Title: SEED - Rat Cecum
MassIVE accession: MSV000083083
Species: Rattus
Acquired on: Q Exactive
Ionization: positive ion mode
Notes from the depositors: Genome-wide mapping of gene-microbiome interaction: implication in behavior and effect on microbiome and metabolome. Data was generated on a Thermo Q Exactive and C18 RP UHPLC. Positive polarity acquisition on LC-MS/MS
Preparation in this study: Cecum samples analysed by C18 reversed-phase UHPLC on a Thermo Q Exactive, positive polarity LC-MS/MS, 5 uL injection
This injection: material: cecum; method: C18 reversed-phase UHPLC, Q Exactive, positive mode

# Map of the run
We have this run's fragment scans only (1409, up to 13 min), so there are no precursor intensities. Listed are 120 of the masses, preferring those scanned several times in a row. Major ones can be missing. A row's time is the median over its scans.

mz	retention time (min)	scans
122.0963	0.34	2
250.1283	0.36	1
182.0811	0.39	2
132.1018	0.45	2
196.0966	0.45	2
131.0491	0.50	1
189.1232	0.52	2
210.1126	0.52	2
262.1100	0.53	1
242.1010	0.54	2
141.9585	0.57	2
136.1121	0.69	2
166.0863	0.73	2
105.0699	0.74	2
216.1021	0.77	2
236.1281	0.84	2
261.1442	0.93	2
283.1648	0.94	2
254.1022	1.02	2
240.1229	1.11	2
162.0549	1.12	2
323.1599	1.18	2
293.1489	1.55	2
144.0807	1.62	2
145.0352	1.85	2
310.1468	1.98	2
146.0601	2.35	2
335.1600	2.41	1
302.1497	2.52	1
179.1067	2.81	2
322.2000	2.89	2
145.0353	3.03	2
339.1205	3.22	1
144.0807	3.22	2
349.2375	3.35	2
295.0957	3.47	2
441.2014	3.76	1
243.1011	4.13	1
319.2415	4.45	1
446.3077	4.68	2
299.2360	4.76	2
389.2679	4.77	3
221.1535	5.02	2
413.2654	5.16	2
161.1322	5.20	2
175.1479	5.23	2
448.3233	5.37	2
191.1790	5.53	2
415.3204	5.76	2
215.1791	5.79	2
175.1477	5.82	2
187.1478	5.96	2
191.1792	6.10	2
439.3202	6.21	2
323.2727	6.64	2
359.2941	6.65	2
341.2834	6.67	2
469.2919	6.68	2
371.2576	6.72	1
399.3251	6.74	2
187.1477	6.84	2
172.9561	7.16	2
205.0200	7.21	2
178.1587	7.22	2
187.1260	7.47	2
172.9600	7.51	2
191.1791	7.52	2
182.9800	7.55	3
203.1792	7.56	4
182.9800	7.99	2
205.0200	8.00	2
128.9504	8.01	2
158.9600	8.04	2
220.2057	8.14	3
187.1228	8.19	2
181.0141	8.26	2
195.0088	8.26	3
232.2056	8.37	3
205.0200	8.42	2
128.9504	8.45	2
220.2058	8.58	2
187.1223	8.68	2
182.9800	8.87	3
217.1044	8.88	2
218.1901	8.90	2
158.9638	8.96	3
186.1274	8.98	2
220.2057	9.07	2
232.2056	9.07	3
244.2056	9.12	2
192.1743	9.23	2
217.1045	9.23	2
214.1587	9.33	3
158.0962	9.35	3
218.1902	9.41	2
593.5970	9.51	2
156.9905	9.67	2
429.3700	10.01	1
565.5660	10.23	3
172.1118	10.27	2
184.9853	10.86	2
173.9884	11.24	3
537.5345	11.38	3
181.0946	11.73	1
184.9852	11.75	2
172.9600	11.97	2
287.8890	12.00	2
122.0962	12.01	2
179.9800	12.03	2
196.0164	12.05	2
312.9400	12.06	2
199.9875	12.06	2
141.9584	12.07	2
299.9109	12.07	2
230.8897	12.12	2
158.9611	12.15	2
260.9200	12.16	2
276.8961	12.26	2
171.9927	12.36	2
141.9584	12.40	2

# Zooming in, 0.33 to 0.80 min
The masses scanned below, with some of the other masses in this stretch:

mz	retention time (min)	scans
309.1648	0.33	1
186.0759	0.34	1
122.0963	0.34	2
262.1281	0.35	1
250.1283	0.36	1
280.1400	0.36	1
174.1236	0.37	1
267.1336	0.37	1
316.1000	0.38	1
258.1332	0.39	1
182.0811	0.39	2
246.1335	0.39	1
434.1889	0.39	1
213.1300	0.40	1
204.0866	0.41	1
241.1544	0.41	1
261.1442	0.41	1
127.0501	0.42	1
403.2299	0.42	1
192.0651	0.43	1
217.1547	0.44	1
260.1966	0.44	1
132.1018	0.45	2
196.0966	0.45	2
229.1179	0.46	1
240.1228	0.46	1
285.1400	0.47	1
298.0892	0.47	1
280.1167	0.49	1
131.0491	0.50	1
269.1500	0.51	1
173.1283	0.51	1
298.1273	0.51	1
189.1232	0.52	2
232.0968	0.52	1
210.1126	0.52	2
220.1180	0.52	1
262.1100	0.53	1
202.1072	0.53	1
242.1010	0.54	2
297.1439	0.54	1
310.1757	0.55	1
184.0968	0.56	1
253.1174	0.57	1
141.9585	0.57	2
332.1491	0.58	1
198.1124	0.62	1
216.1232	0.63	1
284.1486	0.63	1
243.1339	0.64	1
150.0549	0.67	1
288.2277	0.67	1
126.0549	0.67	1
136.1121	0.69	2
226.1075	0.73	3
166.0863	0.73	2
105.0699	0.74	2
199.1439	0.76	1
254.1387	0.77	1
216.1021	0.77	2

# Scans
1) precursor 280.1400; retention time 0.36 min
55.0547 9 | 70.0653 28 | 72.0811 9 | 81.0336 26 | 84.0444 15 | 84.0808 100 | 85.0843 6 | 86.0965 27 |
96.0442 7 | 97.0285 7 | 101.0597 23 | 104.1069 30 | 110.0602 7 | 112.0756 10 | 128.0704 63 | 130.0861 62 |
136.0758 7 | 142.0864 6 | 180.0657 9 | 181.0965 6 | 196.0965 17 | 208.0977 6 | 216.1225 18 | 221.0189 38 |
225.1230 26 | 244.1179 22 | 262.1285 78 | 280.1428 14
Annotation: Ion C11H22NO7+, likely [M+H]+ of C11H21NO7; structure open. Estimated probability 0.95.
Peak assignments: 262.1285 C11H20NO6+; 244.1179 C11H18NO5+; 216.1225 C10H18NO4+; 196.0965 C10H14NO3+; 180.0657 C9H10NO3+; 142.0864 C7H12NO2+; 136.0758 C8H10NO+; 130.0861 C6H12NO2+; 128.0704 C6H10NO2+; 112.0756 C6H10NO+; 110.0602 C6H8NO+; 104.1069 C5H14NO+; 101.0597 C5H9O2+; 97.0285 C5H5O2+; 96.0442 C5H6NO+; 86.0965 C5H12N+; 84.0808 C5H10N+; 84.0444 C4H6NO+; 81.0336 C5H5O+; 72.0811 C4H10N+; 70.0653 C4H8N+; 55.0547 C4H7+
Ranked candidates for C11H21NO7 [M+H]+: O=C(O)CCCCNCC(=O)C(O)C(O)C(O)CO 8%; CC(C)C(NC(C=O)C(O)C(O)C(O)CO)C(=O)O 5%; CC(C)C(NCC(=O)C(O)C(O)C(O)CO)C(=O)O 3%; not listed 84%

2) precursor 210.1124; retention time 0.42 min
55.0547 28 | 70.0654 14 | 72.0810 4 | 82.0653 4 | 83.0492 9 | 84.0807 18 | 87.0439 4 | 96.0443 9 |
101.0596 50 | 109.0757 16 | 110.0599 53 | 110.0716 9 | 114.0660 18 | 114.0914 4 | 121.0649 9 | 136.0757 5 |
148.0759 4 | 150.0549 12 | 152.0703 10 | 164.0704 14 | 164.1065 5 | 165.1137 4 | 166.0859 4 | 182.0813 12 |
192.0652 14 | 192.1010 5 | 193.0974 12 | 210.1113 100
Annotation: Ion formula C11H16NO3+; adduct and structure open. Estimated probability 0.99.
Peak assignments: 210.1113 C11H16NO3+ precursor; 192.1010 C11H14NO2+; 182.0813 C9H12NO3+; 166.0859 C9H12NO2+; 164.1065 C10H14NO+; 164.0704 C9H10NO2+; 152.0703 C8H10NO2+; 150.0549 C8H8NO2+; 148.0759 C9H10NO+; 136.0757 C8H10NO+; 121.0649 C8H9O+; 114.0914 C6H12NO+; 110.0599 C6H8NO+; 101.0596 C5H9O2+; 96.0443 C5H6NO+; 87.0439 C4H7O2+; 84.0807 C5H10N+; 83.0492 C5H7O+; 82.0653 C5H8N+; 72.0810 C4H10N+; 70.0654 C4H8N+; 55.0547 C4H7+
Ranked candidates for C11H15NO3 [M+H]+: 5-(4-methyl-2-oxo-1-pyridinyl)pentanoic acid, Cc1ccn(CCCCC(=O)O)c(=O)c1 6%; 5-(3-methyl-2-oxo-1-pyridinyl)pentanoic acid, Cc1cccn(CCCCC(=O)O)c1=O 4%; not listed 90%

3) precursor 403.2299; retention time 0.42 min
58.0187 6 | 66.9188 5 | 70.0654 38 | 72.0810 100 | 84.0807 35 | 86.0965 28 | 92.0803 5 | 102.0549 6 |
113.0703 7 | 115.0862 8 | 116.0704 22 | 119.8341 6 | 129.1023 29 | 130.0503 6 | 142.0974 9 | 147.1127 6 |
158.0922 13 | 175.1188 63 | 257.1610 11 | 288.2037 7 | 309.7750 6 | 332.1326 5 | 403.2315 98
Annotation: Ion C16H31N6O6+, likely [M+H]+ of C16H30N6O6; structure open. Estimated probability 0.95. Likely class: Polypeptides.
Peak assignments: 403.2315 C16H31N6O6+ precursor; 257.1610 C11H21N4O3+; 175.1188 C6H15N4O2+; 158.0922 C6H12N3O2+; 147.1127 C6H15N2O2+; 142.0974 C6H12N3O+; 130.0503 C5H8NO3+; 129.1023 C6H13N2O+; 116.0704 C5H10NO2+; 115.0862 C5H11N2O+; 113.0703 C5H9N2O+; 102.0549 C4H8NO2+; 86.0965 C5H12N+; 84.0807 C5H10N+; 72.0810 C4H10N+; 70.0654 C4H8N+

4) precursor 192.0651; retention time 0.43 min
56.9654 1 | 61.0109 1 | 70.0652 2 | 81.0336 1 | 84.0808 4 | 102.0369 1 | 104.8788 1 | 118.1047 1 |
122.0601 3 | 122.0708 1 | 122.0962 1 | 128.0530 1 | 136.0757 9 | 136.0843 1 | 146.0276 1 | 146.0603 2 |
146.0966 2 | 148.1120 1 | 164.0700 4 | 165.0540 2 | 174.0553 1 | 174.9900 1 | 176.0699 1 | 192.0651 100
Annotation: Ion formula C10H10NO3+; adduct and structure open. Estimated probability 1.00.
Peak assignments: 192.0651 C10H10NO3+ precursor; 174.0553 C10H8NO2+; 165.0540 C9H9O3+; 164.0700 C9H10NO2+; 146.0603 C9H8NO+; 136.0757 C8H10NO+; 122.0601 C7H8NO+; 81.0336 C5H5O+

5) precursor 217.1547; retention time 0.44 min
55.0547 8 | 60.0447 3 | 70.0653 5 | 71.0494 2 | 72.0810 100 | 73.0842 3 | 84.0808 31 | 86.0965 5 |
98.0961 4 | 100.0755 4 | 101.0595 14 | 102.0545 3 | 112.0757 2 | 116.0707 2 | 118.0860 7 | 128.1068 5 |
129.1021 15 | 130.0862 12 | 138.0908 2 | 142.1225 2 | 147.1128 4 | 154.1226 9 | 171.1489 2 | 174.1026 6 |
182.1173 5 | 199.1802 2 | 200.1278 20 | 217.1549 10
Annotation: Ion C10H21N2O3+, likely [M+H]+ of C10H20N2O3; structure open. Estimated probability 0.97. Likely class: Carboxylic acids and derivatives.
Peak assignments: 217.1549 C10H21N2O3+ precursor; 200.1278 C10H18NO3+; 182.1173 C10H16NO2+; 154.1226 C9H16NO+; 147.1128 C6H15N2O2+; 130.0862 C6H12NO2+; 129.1021 C6H13N2O+; 128.1068 C7H14NO+; 118.0860 C5H12NO2+; 101.0595 C5H9O2+; 100.0755 C5H10NO+; 98.0961 C6H12N+; 86.0965 C5H12N+; 84.0808 C5H10N+; 72.0810 C4H10N+; 70.0653 C4H8N+; 55.0547 C4H7+

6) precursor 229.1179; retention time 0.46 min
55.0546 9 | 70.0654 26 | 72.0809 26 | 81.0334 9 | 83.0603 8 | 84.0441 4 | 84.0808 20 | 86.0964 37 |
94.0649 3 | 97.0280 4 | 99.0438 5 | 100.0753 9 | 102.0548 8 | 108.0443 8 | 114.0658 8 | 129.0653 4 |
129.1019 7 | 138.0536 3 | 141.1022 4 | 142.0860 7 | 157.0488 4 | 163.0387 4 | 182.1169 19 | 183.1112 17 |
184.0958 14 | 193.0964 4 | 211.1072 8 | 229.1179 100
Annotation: Ion formula C10H17N2O4+; adduct and structure open. Estimated probability 0.99. Likely class: Carboxylic acids and derivatives.
Peak assignments: 229.1179 C10H17N2O4+ precursor; 211.1072 C10H15N2O3+; 193.0964 C10H13N2O2+; 184.0958 C9H14NO3+; 157.0488 C7H9O4+; 142.0860 C7H12NO2+; 141.1022 C7H13N2O+; 129.1019 C6H13N2O+; 129.0653 C5H9N2O2+; 108.0443 C6H6NO+; 102.0548 C4H8NO2+; 100.0753 C5H10NO+; 99.0438 C5H7O2+; 97.0280 C5H5O2+; 94.0649 C6H8N+; 86.0964 C5H12N+; 84.0808 C5H10N+; 84.0441 C4H6NO+; 83.0603 C4H7N2+; 81.0334 C5H5O+; 72.0809 C4H10N+; 70.0654 C4H8N+; 55.0546 C4H7+

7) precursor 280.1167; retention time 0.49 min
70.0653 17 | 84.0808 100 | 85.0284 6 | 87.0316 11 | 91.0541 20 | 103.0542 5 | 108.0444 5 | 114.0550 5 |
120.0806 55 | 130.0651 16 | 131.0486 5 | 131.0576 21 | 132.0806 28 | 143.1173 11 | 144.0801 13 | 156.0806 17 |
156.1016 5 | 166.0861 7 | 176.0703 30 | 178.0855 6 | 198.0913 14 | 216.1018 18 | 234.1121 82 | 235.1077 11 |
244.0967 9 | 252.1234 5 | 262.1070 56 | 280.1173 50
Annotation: Ion formula C14H18NO5+; adduct and structure open. Estimated probability 0.99. Likely class: Carboxylic acids and derivatives.
Peak assignments: 280.1173 C14H18NO5+ precursor; 262.1070 C14H16NO4+; 252.1234 C13H18NO4+; 244.0967 C14H14NO3+; 234.1121 C13H16NO3+; 216.1018 C13H14NO2+; 198.0913 C13H12NO+; 178.0855 C10H12NO2+; 176.0703 C10H10NO2+; 166.0861 C9H12NO2+; 156.1016 C8H14NO2+; 156.0806 C11H10N+; 144.0801 C10H10N+; 132.0806 C9H10N+; 131.0486 C9H7O+; 130.0651 C9H8N+; 120.0806 C8H10N+; 114.0550 C5H8NO2+; 108.0444 C6H6NO+; 103.0542 C8H7+; 91.0541 C7H7+; 85.0284 C4H5O2+; 84.0808 C5H10N+; 70.0653 C4H8N+

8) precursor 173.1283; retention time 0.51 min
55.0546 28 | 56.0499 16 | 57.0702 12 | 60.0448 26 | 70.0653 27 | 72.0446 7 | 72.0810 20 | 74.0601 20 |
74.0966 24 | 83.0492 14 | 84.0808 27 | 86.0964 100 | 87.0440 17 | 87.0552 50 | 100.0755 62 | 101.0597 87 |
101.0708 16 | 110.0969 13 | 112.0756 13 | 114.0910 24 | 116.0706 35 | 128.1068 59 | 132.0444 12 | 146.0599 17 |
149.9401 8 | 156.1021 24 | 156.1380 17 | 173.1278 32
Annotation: Ion formula C8H17N2O2+; adduct and structure open. Estimated probability 1.00.
Peak assignments: 173.1278 C8H17N2O2+ precursor; 156.1021 C8H14NO2+; 128.1068 C7H14NO+; 116.0706 C5H10NO2+; 114.0910 C6H12NO+; 112.0756 C6H10NO+; 110.0969 C7H12N+; 101.0708 C4H9N2O+; 101.0597 C5H9O2+; 100.0755 C5H10NO+; 87.0552 C3H7N2O+; 87.0440 C4H7O2+; 86.0964 C5H12N+; 84.0808 C5H10N+; 83.0492 C5H7O+; 74.0966 C4H12N+; 74.0601 C3H8NO+; 72.0810 C4H10N+; 72.0446 C3H6NO+; 70.0653 C4H8N+; 60.0448 C2H6NO+; 57.0702 C4H9+; 56.0499 C3H6N+; 55.0546 C4H7+

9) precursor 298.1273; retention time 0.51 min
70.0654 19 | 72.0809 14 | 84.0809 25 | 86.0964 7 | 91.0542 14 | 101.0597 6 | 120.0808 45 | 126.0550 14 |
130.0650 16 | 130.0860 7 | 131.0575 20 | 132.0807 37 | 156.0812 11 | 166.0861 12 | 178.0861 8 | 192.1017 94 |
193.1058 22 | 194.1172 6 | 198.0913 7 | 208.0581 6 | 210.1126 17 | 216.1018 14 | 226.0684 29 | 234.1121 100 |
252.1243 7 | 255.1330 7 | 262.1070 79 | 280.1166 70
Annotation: Ion C14H20NO6+, likely [M+H]+ of C14H19NO6; structure open. Estimated probability 0.90. Likely class: Carboxylic acids and derivatives.
Peak assignments: 280.1166 C14H18NO5+; 262.1070 C14H16NO4+; 234.1121 C13H16NO3+; 216.1018 C13H14NO2+; 210.1126 C11H16NO3+; 198.0913 C13H12NO+; 194.1172 C11H16NO2+; 192.1017 C11H14NO2+; 178.0861 C10H12NO2+; 166.0861 C9H12NO2+; 156.0812 C11H10N+; 132.0807 C9H10N+; 130.0860 C6H12NO2+; 130.0650 C9H8N+; 126.0550 C6H8NO2+; 120.0808 C8H10N+; 101.0597 C5H9O2+; 91.0542 C7H7+; 86.0964 C5H12N+; 84.0809 C5H10N+; 72.0809 C4H10N+; 70.0654 C4H8N+
Ranked candidates for C14H19NO6 [M+H]+: O=C(O)C(Cc1ccccc1)NCC(=O)C(O)C(O)CO 22%; O=C(O)C(Cc1ccccc1)NCC1(O)OCC(O)C1O 18%; O=CC(NC(Cc1ccccc1)C(=O)O)C(O)C(O)CO (in silico) 3%; not listed 57%

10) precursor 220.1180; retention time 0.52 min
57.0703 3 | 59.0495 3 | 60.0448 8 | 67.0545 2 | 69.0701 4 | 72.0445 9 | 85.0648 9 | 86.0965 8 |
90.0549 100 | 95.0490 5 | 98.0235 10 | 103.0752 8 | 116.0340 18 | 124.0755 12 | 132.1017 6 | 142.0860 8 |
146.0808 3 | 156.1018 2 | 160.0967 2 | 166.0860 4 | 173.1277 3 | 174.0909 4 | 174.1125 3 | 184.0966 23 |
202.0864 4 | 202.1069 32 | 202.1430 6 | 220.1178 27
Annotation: Putatively pantothenic acid (C9H17NO5, [M+H]+): CC(C)(CO)C(O)C(=O)NCCC(=O)O. Class: Organooxygen compounds.
Peak assignments: 220.1178 C9H18NO5+ precursor; 202.1069 C9H16NO4+; 184.0966 C9H14NO3+; 174.1125 C8H16NO3+; 166.0860 C9H12NO2+; 160.0967 C7H14NO3+ from *CNC(=O)C(O)C(C)(C)CO; 156.1018 C8H14NO2+; 142.0860 C7H12NO2+; 124.0755 C7H10NO+; 116.0340 C4H6NO3+ from *C(=O)NCCC(=O)O; 103.0752 C5H11O2+ from *C(O)C(C)(C)CO; 98.0235 C4H4NO2+; 95.0490 C6H7O+; 90.0549 C3H8NO2+; 86.0965 C5H12N+; 85.0648 C5H9O+; 72.0445 C3H6NO+; 69.0701 C5H9+; 67.0545 C5H7+; 59.0495 C3H7O+; 57.0703 C4H9+

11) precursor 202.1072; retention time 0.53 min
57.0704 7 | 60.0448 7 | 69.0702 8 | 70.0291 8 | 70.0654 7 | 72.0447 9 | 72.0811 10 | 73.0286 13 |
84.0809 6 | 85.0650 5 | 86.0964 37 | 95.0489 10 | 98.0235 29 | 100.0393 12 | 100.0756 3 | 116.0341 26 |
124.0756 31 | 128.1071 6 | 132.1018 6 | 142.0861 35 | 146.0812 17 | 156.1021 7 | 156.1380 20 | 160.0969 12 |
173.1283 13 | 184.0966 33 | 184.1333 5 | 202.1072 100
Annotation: Elutes with scan 10, and together they fit one molecule, C9H17NO5, as [M+H]+ there and [M+H-H2O]+ here. That would make the ion C9H16NO4+.
Peak assignments: 202.1072 C9H16NO4+ precursor; 184.0966 C9H14NO3+; 160.0969 C7H14NO3+; 156.1021 C8H14NO2+; 146.0812 C6H12NO3+; 142.0861 C7H12NO2+; 132.1018 C6H14NO2+; 128.1071 C7H14NO+; 124.0756 C7H10NO+; 116.0341 C4H6NO3+; 100.0756 C5H10NO+; 100.0393 C4H6NO2+; 98.0235 C4H4NO2+; 95.0489 C6H7O+; 86.0964 C5H12N+; 85.0650 C5H9O+; 84.0809 C5H10N+; 73.0286 C3H5O2+; 72.0811 C4H10N+; 72.0447 C3H6NO+; 70.0654 C4H8N+; 70.0291 C3H4NO+; 69.0702 C5H9+; 60.0448 C2H6NO+; 57.0704 C4H9+

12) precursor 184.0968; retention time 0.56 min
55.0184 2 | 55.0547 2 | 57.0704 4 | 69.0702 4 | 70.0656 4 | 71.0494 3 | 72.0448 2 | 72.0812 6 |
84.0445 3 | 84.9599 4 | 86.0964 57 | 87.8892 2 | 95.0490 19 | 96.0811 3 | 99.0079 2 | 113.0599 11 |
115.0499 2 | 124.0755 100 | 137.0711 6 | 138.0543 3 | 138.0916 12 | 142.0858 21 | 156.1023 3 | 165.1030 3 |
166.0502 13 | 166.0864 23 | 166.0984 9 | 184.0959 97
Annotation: Comes out with scan 10, and the two masses fit one molecule, C9H17NO5, as [M+H]+ there and [M+H-2H2O]+ here. The ion is then C9H14NO3+.
Peak assignments: 184.0959 C9H14NO3+ precursor; 166.0864 C9H12NO2+; 142.0858 C7H12NO2+; 138.0916 C8H12NO+; 124.0755 C7H10NO+; 113.0599 C6H9O2+; 95.0490 C6H7O+; 86.0964 C5H12N+; 72.0812 C4H10N+; 70.0656 C4H8N+

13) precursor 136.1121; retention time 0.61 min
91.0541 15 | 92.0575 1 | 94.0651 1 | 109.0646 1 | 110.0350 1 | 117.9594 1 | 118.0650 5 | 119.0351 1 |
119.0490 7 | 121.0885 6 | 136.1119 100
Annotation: Ion formula C9H14N+; adduct and structure open. Estimated probability 1.00.
Peak assignments: 136.1119 C9H14N+ precursor; 121.0885 C8H11N+•; 94.0651 C6H8N+; 91.0541 C7H7+

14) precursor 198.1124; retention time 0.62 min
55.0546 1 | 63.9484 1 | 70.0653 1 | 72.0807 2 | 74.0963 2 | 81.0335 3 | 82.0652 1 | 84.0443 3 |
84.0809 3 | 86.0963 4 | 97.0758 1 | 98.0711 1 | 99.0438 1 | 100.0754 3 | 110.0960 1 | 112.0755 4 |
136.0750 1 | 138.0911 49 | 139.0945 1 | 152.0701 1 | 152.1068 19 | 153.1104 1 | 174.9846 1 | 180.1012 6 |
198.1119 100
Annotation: Ion formula C10H16NO3+; adduct and structure open. Estimated probability 1.00.
Peak assignments: 198.1119 C10H16NO3+ precursor; 180.1012 C10H14NO2+; 152.1068 C9H14NO+; 138.0911 C8H12NO+; 112.0755 C6H10NO+; 100.0754 C5H10NO+; 86.0963 C5H12N+; 84.0809 C5H10N+; 84.0443 C4H6NO+; 81.0335 C5H5O+; 74.0963 C4H12N+

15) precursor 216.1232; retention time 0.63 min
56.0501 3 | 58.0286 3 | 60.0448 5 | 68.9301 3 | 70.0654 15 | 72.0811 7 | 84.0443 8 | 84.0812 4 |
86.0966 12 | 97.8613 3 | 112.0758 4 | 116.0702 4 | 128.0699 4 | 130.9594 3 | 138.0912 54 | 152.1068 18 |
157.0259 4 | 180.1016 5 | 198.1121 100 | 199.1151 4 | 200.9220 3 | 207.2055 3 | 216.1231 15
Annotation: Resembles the [M+H]+ spectrum of swainsonine (OC1CN2CCCC(O)C2C1O, m/z 174.1125); the precursor differs by +C2H2O. Ion C10H18NO4+, neutral C10H17NO4. The link is tentative.
Peak assignments: 216.1231 C10H18NO4+ precursor; 198.1121 C10H16NO3+; 180.1016 C10H14NO2+; 152.1068 C9H14NO+; 138.0912 C8H12NO+; 128.0699 C6H10NO2+; 112.0758 C6H10NO+; 84.0812 C5H10N+; 70.0654 C4H8N+; 60.0448 C2H6NO+

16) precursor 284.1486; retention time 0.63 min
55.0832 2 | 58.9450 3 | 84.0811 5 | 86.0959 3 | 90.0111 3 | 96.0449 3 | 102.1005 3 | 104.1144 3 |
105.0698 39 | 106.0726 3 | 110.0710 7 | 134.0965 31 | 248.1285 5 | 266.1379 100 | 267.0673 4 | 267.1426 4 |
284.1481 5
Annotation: Ion C14H22NO5+, likely [M+H]+ of C14H21NO5; structure open. Estimated probability 0.97.
Peak assignments: 284.1481 C14H22NO5+ precursor; 266.1379 C14H20NO4+; 248.1285 C14H18NO3+; 134.0965 C9H12N+; 105.0698 C8H9+; 84.0811 C5H10N+
Ranked candidates for C14H21NO5 [M+H]+: 3,4,5,6-tetrahydroxy-2-(2-phenylethylamino)hexanal, O=CC(NCCc1ccccc1)C(O)C(O)C(O)CO 14%; OCC1OC(O)(CNCCc2ccccc2)C(O)C1O (in silico) 5%; OC1COC(O)(CNCCc2ccccc2)C(O)C1O (in silico) 5%; OCC1(O)OC(CNCCc2ccccc2)C(O)C1O 3%; not listed 73%

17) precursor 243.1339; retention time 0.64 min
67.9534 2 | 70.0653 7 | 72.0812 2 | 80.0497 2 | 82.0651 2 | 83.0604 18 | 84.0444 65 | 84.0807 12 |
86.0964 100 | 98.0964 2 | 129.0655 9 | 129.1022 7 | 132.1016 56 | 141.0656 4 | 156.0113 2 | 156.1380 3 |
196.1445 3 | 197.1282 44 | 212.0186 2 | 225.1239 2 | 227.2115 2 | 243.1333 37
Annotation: Ion formula C11H19N2O4+; adduct and structure open. Estimated probability 1.00. Likely class: Carboxylic acids and derivatives.
Peak assignments: 243.1333 C11H19N2O4+ precursor; 197.1282 C10H17N2O2+; 132.1016 C6H14NO2+; 129.1022 C6H13N2O+; 129.0655 C5H9N2O2+; 86.0964 C5H12N+; 84.0807 C5H10N+; 84.0444 C4H6NO+; 83.0604 C4H7N2+; 70.0653 C4H8N+

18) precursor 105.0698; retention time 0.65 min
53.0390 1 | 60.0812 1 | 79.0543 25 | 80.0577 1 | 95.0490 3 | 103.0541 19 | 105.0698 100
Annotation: Ion formula C8H9+; adduct and structure open. May be an in-source fragment. Estimated probability 1.00.
Peak assignments: 105.0698 C8H9+ precursor; 79.0543 C6H7+; 53.0390 C4H5+

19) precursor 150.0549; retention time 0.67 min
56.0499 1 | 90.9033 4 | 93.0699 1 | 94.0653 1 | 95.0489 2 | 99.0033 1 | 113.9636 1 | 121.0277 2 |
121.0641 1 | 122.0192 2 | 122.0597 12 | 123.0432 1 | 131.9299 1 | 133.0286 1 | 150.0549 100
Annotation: Ion formula C8H8NO2+; adduct and structure open. Estimated probability 1.00.
Peak assignments: 150.0549 C8H8NO2+ precursor; 133.0286 C8H5O2+; 123.0432 C7H7O2+; 122.0597 C7H8NO+; 121.0277 C7H5O2+; 95.0489 C6H7O+; 94.0653 C6H8N+

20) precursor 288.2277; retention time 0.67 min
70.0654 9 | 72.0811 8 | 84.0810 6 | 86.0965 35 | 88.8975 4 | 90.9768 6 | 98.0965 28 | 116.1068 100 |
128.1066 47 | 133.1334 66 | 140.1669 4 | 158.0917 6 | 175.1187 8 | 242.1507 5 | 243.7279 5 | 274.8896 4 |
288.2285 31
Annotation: Ion C14H30N3O3+, likely [M+H]+ of C14H29N3O3; structure open. Estimated probability 0.94. Likely class: Carboxylic acids and derivatives.
Peak assignments: 288.2285 C14H30N3O3+ precursor; 158.0917 C6H12N3O2+; 133.1334 C6H17N2O+; 128.1066 C7H14NO+; 116.1068 C6H14NO+; 98.0965 C6H12N+; 86.0965 C5H12N+; 84.0810 C5H10N+; 72.0811 C4H10N+; 70.0654 C4H8N+

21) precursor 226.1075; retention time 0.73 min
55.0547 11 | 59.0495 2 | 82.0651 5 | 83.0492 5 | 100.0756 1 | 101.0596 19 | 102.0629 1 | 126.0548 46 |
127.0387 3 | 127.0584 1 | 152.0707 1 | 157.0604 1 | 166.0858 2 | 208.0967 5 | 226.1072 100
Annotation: Ion C11H16NO4+, likely [M+H]+ of C11H15NO4; structure open. Estimated probability 0.95.
Peak assignments: 226.1072 C11H16NO4+ precursor; 208.0967 C11H14NO3+; 166.0858 C9H12NO2+; 127.0387 C6H7O3+; 126.0548 C6H8NO2+; 101.0596 C5H9O2+; 83.0492 C5H7O+; 82.0651 C5H8N+; 55.0547 C4H7+
Ranked candidates for C11H15NO4 [M+H]+: 5-(3-hydroxy-2-methyl-4-oxo-1-pyridinyl)pentanoic acid, Cc1c(O)c(=O)ccn1CCCCC(=O)O 17%; Cc1cc(O)cc(=O)n1CCCCC(=O)O (in silico) 6%; not listed 77%

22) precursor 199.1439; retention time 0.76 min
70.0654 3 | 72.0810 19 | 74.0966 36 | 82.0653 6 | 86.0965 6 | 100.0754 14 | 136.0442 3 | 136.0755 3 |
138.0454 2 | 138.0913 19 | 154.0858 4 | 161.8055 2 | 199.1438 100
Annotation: Ion formula C10H19N2O2+; adduct and structure open. Estimated probability 0.99.
Peak assignments: 199.1438 C10H19N2O2+ precursor; 154.0858 C8H12NO2+; 138.0913 C8H12NO+; 136.0755 C8H10NO+; 100.0754 C5H10NO+; 86.0965 C5H12N+; 82.0653 C5H8N+; 74.0966 C4H12N+; 72.0810 C4H10N+; 70.0654 C4H8N+

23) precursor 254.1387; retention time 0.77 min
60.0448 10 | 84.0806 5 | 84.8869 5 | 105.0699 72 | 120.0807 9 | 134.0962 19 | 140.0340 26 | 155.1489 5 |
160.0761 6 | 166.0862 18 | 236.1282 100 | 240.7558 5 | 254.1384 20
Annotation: Ion C13H20NO4+, likely [M+H]+ of C13H19NO4; structure open. Estimated probability 0.95.
Peak assignments: 254.1384 C13H20NO4+ precursor; 236.1282 C13H18NO3+; 166.0862 C9H12NO2+; 160.0761 C10H10NO+; 140.0340 C6H6NO3+; 134.0962 C9H12N+; 120.0807 C8H10N+; 105.0699 C8H9+; 84.0806 C5H10N+; 60.0448 C2H6NO+

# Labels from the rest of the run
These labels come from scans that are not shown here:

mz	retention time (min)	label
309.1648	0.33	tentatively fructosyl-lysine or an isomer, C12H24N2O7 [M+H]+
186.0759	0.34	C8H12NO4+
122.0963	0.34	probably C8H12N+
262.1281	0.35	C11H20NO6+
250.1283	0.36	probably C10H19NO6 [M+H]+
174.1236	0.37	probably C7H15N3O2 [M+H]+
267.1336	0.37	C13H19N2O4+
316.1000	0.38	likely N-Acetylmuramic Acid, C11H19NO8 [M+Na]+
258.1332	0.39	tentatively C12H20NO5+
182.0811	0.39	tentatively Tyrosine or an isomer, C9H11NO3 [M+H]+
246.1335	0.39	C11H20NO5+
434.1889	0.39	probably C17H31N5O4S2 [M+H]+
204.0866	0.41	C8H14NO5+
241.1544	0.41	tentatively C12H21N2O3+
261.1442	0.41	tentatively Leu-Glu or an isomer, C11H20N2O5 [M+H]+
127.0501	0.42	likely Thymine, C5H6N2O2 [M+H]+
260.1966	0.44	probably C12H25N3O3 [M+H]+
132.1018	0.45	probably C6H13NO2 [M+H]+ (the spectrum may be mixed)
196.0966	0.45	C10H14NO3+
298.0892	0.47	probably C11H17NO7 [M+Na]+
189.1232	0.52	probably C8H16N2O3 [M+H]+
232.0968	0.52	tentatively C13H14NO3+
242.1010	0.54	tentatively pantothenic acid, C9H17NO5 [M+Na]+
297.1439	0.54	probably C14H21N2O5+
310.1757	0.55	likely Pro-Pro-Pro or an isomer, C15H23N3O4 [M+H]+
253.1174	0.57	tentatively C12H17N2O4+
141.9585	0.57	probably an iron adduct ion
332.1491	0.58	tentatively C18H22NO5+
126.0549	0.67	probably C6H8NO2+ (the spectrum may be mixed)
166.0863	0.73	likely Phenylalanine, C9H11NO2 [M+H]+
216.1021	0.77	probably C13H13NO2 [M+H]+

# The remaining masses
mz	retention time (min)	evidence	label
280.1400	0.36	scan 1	probably C11H21NO7 [M+H]+
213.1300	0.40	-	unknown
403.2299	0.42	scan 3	probably C16H30N6O6 [M+H]+
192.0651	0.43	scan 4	C10H10NO3+
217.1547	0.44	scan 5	probably C10H20N2O3 [M+H]+
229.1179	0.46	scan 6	C10H17N2O4+
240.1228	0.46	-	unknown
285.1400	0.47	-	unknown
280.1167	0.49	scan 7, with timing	probably [M+H-H2O]+ of the molecule that gives 298.1273 (C14H19NO6)
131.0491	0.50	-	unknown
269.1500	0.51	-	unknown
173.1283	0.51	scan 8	C8H17N2O2+
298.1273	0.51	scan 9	probably C14H19NO6 [M+H]+
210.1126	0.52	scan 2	C11H16NO3+
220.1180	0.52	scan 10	putatively pantothenic acid, C9H17NO5 [M+H]+
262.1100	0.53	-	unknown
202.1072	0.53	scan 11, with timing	probably [M+H-H2O]+ of the molecule that gives 220.1180 (putatively pantothenic acid)
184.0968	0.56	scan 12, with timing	probably [M+H-2H2O]+ of the molecule that gives 220.1180 (putatively pantothenic acid)
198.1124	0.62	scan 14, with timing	probably [M+H-H2O]+ of the molecule that gives 216.1232 (C10H17NO4)
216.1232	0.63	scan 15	probably C10H17NO4 [M+H]+
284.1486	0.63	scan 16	probably C14H21NO5 [M+H]+
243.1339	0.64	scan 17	C11H19N2O4+
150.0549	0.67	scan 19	C8H8NO2+
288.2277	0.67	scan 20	probably C14H29N3O3 [M+H]+
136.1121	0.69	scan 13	C9H14N+
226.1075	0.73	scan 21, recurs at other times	probably C11H15NO4 [M+H]+ (perhaps background, or a peak's tail)
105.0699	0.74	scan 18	C8H9+
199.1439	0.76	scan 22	C10H19N2O2+
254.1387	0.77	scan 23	probably C13H19NO4 [M+H]+

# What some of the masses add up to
- At 0.51 min, 2 masses probably come from one molecule, C14H19NO6: 298.1273 [M+H]+ and 280.1167 [M+H-H2O]+.
- At 0.52 min, 3 masses probably come from one molecule, putatively pantothenic acid (C9H17NO5): 220.1180 [M+H]+, 202.1072 [M+H-H2O]+ and 184.0968 [M+H-2H2O]+.
- At 0.63 min, 2 masses probably come from one molecule, C10H17NO4: 216.1232 [M+H]+ and 198.1124 [M+H-H2O]+.